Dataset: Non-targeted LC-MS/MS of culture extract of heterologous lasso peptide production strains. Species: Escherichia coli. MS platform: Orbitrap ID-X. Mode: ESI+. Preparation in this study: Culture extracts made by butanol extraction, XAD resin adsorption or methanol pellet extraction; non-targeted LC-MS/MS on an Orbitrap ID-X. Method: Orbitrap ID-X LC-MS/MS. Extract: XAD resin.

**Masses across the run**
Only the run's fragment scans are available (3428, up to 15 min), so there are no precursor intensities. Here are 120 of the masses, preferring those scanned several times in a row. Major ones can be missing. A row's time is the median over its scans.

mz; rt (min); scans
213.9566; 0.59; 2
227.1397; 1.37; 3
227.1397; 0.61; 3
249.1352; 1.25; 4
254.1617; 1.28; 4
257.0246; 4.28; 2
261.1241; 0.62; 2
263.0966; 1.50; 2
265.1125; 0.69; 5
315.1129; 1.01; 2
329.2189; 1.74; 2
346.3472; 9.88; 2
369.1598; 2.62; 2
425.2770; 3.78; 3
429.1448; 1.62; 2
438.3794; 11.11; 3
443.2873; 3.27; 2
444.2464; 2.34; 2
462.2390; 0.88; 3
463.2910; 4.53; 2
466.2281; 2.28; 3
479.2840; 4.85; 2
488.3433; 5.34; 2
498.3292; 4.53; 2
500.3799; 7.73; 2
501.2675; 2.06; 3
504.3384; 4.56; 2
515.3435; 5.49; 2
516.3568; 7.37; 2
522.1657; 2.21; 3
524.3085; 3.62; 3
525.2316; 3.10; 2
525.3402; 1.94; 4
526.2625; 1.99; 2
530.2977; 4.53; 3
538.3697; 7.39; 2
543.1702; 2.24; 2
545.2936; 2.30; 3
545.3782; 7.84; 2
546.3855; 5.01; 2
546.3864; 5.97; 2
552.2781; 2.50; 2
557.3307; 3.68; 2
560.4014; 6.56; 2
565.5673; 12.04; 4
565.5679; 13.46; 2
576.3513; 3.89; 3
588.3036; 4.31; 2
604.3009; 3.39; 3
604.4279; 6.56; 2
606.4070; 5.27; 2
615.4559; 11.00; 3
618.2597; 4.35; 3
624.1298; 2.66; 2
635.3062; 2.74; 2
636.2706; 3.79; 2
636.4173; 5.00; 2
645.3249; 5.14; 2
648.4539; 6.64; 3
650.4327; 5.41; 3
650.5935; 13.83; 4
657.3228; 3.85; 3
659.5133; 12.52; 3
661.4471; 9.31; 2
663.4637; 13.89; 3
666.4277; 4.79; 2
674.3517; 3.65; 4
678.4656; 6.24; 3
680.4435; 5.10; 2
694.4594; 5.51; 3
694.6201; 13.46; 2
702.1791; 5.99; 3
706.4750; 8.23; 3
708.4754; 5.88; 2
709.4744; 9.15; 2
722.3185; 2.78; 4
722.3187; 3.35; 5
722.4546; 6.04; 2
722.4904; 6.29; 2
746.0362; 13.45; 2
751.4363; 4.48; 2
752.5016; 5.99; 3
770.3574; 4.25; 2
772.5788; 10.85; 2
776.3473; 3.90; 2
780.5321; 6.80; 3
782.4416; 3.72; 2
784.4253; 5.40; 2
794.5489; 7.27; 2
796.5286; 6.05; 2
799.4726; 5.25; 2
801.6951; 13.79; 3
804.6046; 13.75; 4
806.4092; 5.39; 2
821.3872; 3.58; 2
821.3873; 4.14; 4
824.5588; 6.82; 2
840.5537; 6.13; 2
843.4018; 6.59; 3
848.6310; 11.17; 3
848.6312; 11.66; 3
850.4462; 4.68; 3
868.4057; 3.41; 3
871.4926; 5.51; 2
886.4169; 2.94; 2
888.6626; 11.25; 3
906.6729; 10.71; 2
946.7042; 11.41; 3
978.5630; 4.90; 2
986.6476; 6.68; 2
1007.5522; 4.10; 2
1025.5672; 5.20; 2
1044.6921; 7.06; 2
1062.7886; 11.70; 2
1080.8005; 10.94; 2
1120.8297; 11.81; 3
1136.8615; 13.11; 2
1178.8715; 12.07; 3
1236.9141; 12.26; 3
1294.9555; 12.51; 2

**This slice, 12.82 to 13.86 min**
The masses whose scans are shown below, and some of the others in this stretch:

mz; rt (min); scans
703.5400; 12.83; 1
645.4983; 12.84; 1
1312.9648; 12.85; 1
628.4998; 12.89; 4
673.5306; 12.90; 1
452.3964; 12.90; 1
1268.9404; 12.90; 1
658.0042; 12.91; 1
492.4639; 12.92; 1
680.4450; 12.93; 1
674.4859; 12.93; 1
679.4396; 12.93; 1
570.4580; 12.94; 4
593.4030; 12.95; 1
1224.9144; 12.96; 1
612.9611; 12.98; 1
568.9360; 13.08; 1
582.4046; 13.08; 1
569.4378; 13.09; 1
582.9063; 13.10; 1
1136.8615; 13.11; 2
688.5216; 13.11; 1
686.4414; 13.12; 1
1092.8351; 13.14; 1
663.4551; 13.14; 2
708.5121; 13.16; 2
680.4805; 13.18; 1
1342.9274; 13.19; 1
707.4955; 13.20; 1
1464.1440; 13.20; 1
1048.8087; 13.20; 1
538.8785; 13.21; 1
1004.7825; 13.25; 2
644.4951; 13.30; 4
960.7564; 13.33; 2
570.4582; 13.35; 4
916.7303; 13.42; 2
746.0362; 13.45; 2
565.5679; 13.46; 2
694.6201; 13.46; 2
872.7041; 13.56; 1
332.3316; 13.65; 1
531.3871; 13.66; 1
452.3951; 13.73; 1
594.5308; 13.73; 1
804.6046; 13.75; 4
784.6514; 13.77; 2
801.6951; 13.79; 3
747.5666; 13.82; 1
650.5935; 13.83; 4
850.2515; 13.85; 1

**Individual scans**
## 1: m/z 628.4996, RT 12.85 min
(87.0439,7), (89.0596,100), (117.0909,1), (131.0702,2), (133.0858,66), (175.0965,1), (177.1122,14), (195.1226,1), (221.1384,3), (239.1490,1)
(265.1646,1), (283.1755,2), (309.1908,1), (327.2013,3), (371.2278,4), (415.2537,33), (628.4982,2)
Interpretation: Tentatively CCCCCCCCCCCCCCOCCOCCOCCOCCOCCOCCOCCOCCOCCO or a related isomer (C32H66O10, [M+NH4]+). Confidence 0.66. Likely class: Organooxygen compounds.
Peaks:
- m/z 628.4982 precursor
- m/z 415.2537 C18H39O10+
- m/z 177.1122 C8H17O4+
- m/z 89.0596 C4H9O2+
- m/z 87.0439 C4H7O2+

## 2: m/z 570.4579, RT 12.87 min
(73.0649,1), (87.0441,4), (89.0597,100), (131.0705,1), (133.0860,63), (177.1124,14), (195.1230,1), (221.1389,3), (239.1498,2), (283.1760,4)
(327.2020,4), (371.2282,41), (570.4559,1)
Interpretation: C29H64NO9+; most likely C29H60O9 as [M+NH4]+. No structure assigned. Confidence 0.96. Likely class: Organooxygen compounds.
Candidates for C29H60O9 [M+NH4]+, with the chance of each:
- CCCCCCCCCCCC(C)OCCOCCOCCOCCOCCOCCOCCOCCO: 26%
- CCCCCCCCCCCCCOCCOCCOCCOCCOCCOCCOCCOCCO: 14%
- CCCCCCCCCCC(CC)OCCOCCOCCOCCOCCOCCOCCOCCO (in silico): 4%
- CCCCCCC(CCCCCC)OCCOCCOCCOCCOCCOCCOCCOCCO (in silico): 3%
- other: 53%
Peaks:
- m/z 570.4559 precursor
- m/z 371.2282 C16H35O9+ (C13H29N lost)
- m/z 283.1760 C12H27O7+
- m/z 177.1124 C8H17O4+
- m/z 89.0597 C4H9O2+
- m/z 87.0441 C4H7O2+

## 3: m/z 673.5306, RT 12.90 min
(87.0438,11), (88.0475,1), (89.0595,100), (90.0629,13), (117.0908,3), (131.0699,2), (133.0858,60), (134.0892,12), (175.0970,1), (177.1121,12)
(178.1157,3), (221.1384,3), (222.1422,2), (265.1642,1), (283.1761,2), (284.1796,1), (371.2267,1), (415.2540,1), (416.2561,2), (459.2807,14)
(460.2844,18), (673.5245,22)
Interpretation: C34H74NO11+; most likely C34H70O11 as [M+NH4]+. No structure assigned. Confidence 0.83. Likely class: Organooxygen compounds. The selected precursor is its M+1 isotope peak.

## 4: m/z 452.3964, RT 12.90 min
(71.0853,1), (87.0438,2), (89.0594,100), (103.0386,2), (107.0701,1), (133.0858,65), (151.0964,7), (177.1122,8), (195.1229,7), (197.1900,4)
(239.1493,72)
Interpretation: Likely CCCCCCCCCCCCCCOCCOCCOCCOCCOCCO or a close isomer (C24H50O6, [M+NH4]+). Confidence 0.75. Likely class: Organooxygen compounds.
Peaks:
- m/z 239.1493 C10H23O6+
- m/z 195.1229 C8H19O5+
- m/z 151.0964 C6H15O4+

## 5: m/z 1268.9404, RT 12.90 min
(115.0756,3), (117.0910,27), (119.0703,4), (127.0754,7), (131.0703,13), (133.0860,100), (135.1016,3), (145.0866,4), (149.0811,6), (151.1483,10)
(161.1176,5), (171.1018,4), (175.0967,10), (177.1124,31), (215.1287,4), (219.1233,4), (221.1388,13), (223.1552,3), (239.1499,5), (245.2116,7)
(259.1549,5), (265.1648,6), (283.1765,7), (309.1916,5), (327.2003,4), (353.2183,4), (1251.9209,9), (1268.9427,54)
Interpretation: By mass alone: 161.1176 C8H17O3+, 151.1483 C11H19+, 149.0811 C6H13O4+, 131.0703 C6H11O3+, 127.0754 C7H11O2+, 117.0910 C6H13O2+.

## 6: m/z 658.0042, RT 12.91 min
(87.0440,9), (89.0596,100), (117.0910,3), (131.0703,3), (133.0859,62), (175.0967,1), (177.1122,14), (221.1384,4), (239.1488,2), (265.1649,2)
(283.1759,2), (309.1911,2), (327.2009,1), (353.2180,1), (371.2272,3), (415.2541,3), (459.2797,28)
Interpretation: By mass alone: 89.0596 C4H9O2+, 87.0440 C4H7O2+. Commonly read as 89.0596 (polyethylene glycol unit), though other structures fit.

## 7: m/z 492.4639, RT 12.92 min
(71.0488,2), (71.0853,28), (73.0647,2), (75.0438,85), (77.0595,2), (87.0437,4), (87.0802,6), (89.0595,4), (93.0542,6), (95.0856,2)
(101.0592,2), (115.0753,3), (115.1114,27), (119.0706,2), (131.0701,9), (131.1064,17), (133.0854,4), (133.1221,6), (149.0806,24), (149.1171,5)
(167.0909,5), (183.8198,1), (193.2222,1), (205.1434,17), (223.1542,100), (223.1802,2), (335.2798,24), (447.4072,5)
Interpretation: By mass alone: 149.1171 C7H17O3+, 133.1221 C7H17O2+, 131.1064 C7H15O2+, 131.0701 C6H11O3+, 93.0542 C3H9O3+, 87.0802 C5H11O+, 75.0438 C3H7O2+, 71.0853 C5H11+.

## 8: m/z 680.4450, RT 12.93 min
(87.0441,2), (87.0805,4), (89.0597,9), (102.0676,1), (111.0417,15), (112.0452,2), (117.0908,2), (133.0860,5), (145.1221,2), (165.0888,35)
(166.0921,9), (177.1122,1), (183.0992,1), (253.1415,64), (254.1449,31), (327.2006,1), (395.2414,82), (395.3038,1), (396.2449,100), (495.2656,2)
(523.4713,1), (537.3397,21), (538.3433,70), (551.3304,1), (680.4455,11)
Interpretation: By mass alone: 89.0597 C4H9O2+.

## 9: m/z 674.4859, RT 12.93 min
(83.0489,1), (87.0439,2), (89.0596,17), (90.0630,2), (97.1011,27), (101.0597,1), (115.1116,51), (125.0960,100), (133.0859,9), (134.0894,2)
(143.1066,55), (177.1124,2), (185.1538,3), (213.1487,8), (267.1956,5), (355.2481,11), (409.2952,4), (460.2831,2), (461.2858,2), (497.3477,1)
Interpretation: C36H68NO10+; most likely C36H64O10 as [M+NH4]+. No structure assigned. Confidence 0.83.
Peaks:
- m/z 355.2481 C20H35O5+
- m/z 267.1956 C16H27O3+
- m/z 213.1487 C12H21O3+
- m/z 143.1066 C8H15O2+
- m/z 125.0960 C8H13O+
- m/z 115.1116 C7H15O+
- m/z 97.1011 C7H13+

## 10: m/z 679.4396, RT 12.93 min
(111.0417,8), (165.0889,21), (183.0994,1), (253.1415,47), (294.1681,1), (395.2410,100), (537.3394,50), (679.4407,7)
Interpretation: Comes out with scan 9, and the two masses fit one molecule, C36H64O10, as [M+NH4]+ there and [M+Na]+ here. Going by this scan only: Ion formula C33H68KO11+; adduct and structure open. Another ion of the same compound would help confirm this.

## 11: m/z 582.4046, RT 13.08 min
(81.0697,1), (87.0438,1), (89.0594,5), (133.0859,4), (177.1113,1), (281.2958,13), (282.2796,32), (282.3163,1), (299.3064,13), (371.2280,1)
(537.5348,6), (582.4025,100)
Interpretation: By mass alone: 89.0594 C4H9O2+. Commonly read as 89.0594 (polyethylene glycol unit), though other structures fit.

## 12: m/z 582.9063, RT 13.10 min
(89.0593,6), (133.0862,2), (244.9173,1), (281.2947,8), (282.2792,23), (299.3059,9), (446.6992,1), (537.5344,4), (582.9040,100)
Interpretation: By mass alone: 89.0593 C4H9O2+. Commonly read as 89.0593 (polyethylene glycol unit), though other structures fit.

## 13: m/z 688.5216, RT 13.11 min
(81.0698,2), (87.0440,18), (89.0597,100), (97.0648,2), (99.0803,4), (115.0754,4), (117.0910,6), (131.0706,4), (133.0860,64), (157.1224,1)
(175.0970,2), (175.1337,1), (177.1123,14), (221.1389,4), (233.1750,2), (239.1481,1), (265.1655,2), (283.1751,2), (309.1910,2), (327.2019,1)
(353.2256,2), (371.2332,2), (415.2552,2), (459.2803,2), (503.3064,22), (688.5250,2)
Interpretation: C34H74NO12+; most likely C34H70O12 as [M+NH4]+. No structure assigned. Confidence 0.89. Likely class: Organooxygen compounds.
Candidates for C34H70O12 [M+NH4]+, with the chance of each:
- CCCCCCCCCCCCOCCOCCOCCOCCOCCOCCOCCOCCOCCOCCOCCO: 36%
- CCCCCCCCCCC(C)OCCOCCOCCOCCOCCOCCOCCOCCOCCOCCOCCO (in silico): 4%
- other: 60%
Peaks:
- m/z 688.5250 precursor
- m/z 503.3064 C22H47O12+ (C12H27N lost)
- m/z 177.1123 C8H17O4+
- m/z 117.0910 C6H13O2+
- m/z 115.0754 C6H11O2+
- m/z 99.0803 C6H11O+
- m/z 89.0597 C4H9O2+
- m/z 87.0440 C4H7O2+

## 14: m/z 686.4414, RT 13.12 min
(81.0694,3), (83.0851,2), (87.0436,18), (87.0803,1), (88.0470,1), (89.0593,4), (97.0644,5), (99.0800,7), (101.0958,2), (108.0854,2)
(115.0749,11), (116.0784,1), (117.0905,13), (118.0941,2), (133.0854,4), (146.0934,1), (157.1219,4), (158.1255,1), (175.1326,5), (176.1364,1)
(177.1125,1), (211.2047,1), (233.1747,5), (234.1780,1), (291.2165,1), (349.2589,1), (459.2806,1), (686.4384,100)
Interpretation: By mass alone: 89.0593 C4H9O2+, 87.0436 C4H7O2+, 83.0851 C6H11+, 81.0694 C6H9+. Commonly read as 89.0593 (polyethylene glycol unit), though other structures fit. Tentative formulas, best first: C35H64N3O8S+ 0.27.

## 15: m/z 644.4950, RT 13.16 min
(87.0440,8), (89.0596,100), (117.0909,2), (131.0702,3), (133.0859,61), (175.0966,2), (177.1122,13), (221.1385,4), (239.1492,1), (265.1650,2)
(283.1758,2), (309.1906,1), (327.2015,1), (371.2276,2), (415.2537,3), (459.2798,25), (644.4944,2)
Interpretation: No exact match. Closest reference: Polidocanol, CCCCCCCCCCCCOCCOCCOCCOCCOCCOCCOCCOCCOCCO ([M+NH4]+ 600.4681), shifted by +44.0262 (+C2H4O). So [M+NH4]+ of C32H66O11. The scaffold is a hypothesis.
Peaks:
- m/z 644.4944 precursor
- m/z 459.2798 C20H43O11+ (C12H27N lost)
- m/z 415.2537 C18H39O10+
- m/z 371.2276 C16H35O9+
- m/z 327.2015 C14H31O8+
- m/z 309.1906 C14H29O7+
- m/z 283.1758 C12H27O7+
- m/z 265.1650 C12H25O6+
- m/z 239.1492 C10H23O6+
- m/z 221.1385 C10H21O5+
- m/z 177.1122 C8H17O4+
- m/z 175.0966 C8H15O4+
- m/z 131.0702 C6H11O3+
- m/z 117.0909 C6H13O2+
- m/z 89.0596 C4H9O2+
- m/z 87.0440 C4H7O2+

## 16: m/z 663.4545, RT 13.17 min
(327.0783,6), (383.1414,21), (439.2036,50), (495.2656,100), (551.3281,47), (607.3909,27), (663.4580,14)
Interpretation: [M+H]+, C42H63O4P, CC(C)(C)c1ccc(OP(=O)(Oc2ccc(C(C)(C)C)cc2C(C)(C)C)Oc2ccc(C(C)(C)C)cc2C(C)(C)C)c(C(C)(C)C)c1, Tris(2,4-di-tert-butylphenyl)phosphate [level 2]. Class: Organic acids and derivatives / Organic phosphoric acids and derivatives.
Peaks:
- m/z 663.4580 precursor
- m/z 607.3909 C38H56O4P+ (C4H8 lost)
- m/z 551.3281 C34H48O4P+ (C8H16 lost)
- m/z 495.2656 C30H40O4P+ (C12H24 lost)
- m/z 439.2036 C26H32O4P+
- m/z 383.1414 C22H24O4P+

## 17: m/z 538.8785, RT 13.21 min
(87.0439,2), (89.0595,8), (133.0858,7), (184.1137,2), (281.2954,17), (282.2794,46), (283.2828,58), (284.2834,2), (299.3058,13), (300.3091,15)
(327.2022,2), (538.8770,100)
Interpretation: By mass alone: 89.0595 C4H9O2+.

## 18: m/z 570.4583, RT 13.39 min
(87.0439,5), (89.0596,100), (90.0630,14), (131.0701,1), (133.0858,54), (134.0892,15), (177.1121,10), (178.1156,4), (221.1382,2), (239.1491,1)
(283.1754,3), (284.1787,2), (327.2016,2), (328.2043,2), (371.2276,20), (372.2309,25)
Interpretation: C29H64NO9+; most likely C29H60O9 as [M+NH4]+. No structure assigned. Confidence 0.96. Likely class: Organooxygen compounds.
Candidates for C29H60O9 [M+NH4]+, with the chance of each:
- CCCCCCCCCCCC(C)OCCOCCOCCOCCOCCOCCOCCOCCO: 26%
- CCCCCCCCCCCCCOCCOCCOCCOCCOCCOCCOCCOCCO: 14%
- CCCCCCCCCCC(CC)OCCOCCOCCOCCOCCOCCOCCOCCO (in silico): 4%
- CCCCCCC(CCCCCC)OCCOCCOCCOCCOCCOCCOCCOCCO (in silico): 3%
- other: 53%
Peaks:
- m/z 371.2276 C16H35O9+ (C13H29N lost)
- m/z 177.1121 C8H17O4+
- m/z 89.0596 C4H9O2+
- m/z 87.0439 C4H7O2+

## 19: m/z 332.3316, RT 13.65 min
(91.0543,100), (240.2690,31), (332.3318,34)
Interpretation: Benzyl-dimethyl-tetradecylammonium, CCCCCCCCCCCCCC[N+](C)(C)Cc1ccccc1 or a close isomer (C23H42N, [M]+). Confidence 0.97. Likely class: Benzene and substituted derivatives.
Peaks:
- m/z 332.3318 precursor
- m/z 240.2690 C16H34N+ (C7H8 lost)
- m/z 91.0543 C7H7+

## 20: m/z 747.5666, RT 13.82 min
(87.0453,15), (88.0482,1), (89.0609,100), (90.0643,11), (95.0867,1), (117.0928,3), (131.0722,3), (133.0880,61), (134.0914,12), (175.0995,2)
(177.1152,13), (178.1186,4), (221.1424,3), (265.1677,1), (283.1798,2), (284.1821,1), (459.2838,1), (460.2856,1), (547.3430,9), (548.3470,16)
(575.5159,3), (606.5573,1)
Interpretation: Ion formula probably C37H80NO13+. The selected precursor is its M+1 isotope peak.

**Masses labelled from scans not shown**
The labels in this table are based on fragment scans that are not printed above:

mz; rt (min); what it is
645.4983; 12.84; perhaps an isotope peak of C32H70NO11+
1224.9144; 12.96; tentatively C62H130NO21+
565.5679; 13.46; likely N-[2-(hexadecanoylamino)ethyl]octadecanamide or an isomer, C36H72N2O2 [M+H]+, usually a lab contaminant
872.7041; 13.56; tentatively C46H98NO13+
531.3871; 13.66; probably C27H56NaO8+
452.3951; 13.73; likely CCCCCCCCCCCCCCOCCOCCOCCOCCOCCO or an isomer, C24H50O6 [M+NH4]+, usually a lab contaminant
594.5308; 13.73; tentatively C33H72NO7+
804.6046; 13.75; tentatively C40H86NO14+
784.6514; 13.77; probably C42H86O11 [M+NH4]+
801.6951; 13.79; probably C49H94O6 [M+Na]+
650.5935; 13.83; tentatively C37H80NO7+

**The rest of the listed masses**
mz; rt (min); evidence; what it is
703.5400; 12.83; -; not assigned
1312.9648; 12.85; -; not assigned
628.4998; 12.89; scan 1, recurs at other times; tentatively CCCCCCCCCCCCCCOCCOCCOCCOCCOCCOCCOCCOCCOCCO or an isomer, C32H66O10 [M+NH4]+, usually a lab contaminant (perhaps background, or a peak's tail)
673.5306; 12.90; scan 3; perhaps an isotope peak of C34H74NO11+
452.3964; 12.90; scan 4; likely CCCCCCCCCCCCCCOCCOCCOCCOCCOCCO or an isomer, C24H50O6 [M+NH4]+, usually a lab contaminant
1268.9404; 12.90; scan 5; not assigned
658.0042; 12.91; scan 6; not assigned
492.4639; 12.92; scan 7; not assigned
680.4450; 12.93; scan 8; not assigned
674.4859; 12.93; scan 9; probably C36H64O10 [M+NH4]+
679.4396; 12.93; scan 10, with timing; probably C33H68KO11+, though it may just be [M+Na]+ of the molecule that gives 674.4859 (C36H64O10)
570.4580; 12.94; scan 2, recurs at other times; probably C29H60O9 [M+NH4]+ (perhaps background, or a peak's tail)
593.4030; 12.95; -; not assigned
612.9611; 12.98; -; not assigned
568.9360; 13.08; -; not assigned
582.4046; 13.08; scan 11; not assigned
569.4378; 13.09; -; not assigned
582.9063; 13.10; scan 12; not assigned
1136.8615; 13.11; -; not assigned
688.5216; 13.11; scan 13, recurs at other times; probably C34H70O12 [M+NH4]+ (perhaps background, or a peak's tail)
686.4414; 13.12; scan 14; not assigned
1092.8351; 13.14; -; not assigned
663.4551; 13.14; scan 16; putatively Tris(2,4-di-tert-butylphenyl)phosphate, C42H63O4P [M+H]+, usually a lab contaminant
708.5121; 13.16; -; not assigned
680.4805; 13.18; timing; probably [M+NH4]+ of the molecule that gives 663.4551 (putatively Tris(2,4-di-tert-butylphenyl)phosphate), usually a lab contaminant
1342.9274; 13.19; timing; probably [2M+NH4]+ of the molecule that gives 663.4551 (putatively Tris(2,4-di-tert-butylphenyl)phosphate), usually a lab contaminant
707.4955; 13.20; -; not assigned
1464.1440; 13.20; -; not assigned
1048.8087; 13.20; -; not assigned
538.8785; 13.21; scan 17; not assigned
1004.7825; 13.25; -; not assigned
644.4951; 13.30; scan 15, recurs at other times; probably C32H66O11 [M+NH4]+ (perhaps background, or a peak's tail)
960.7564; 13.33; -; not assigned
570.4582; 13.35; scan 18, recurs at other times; probably C29H60O9 [M+NH4]+ (perhaps background, or a peak's tail)
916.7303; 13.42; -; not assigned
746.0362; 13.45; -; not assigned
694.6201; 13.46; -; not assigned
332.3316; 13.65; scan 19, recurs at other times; Benzyl-dimethyl-tetradecylammonium or an isomer, C23H42N [M]+, usually a lab contaminant (perhaps background, or a peak's tail)
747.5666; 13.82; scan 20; perhaps an isotope peak of C37H80NO13+
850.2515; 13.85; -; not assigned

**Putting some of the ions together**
- At 13.14 min, 3 masses probably come from one molecule, putatively Tris(2,4-di-tert-butylphenyl)phosphate (C42H63O4P), usually a lab contaminant: 663.4551 [M+H]+, 680.4805 [M+NH4]+ and 1342.9274 [2M+NH4]+.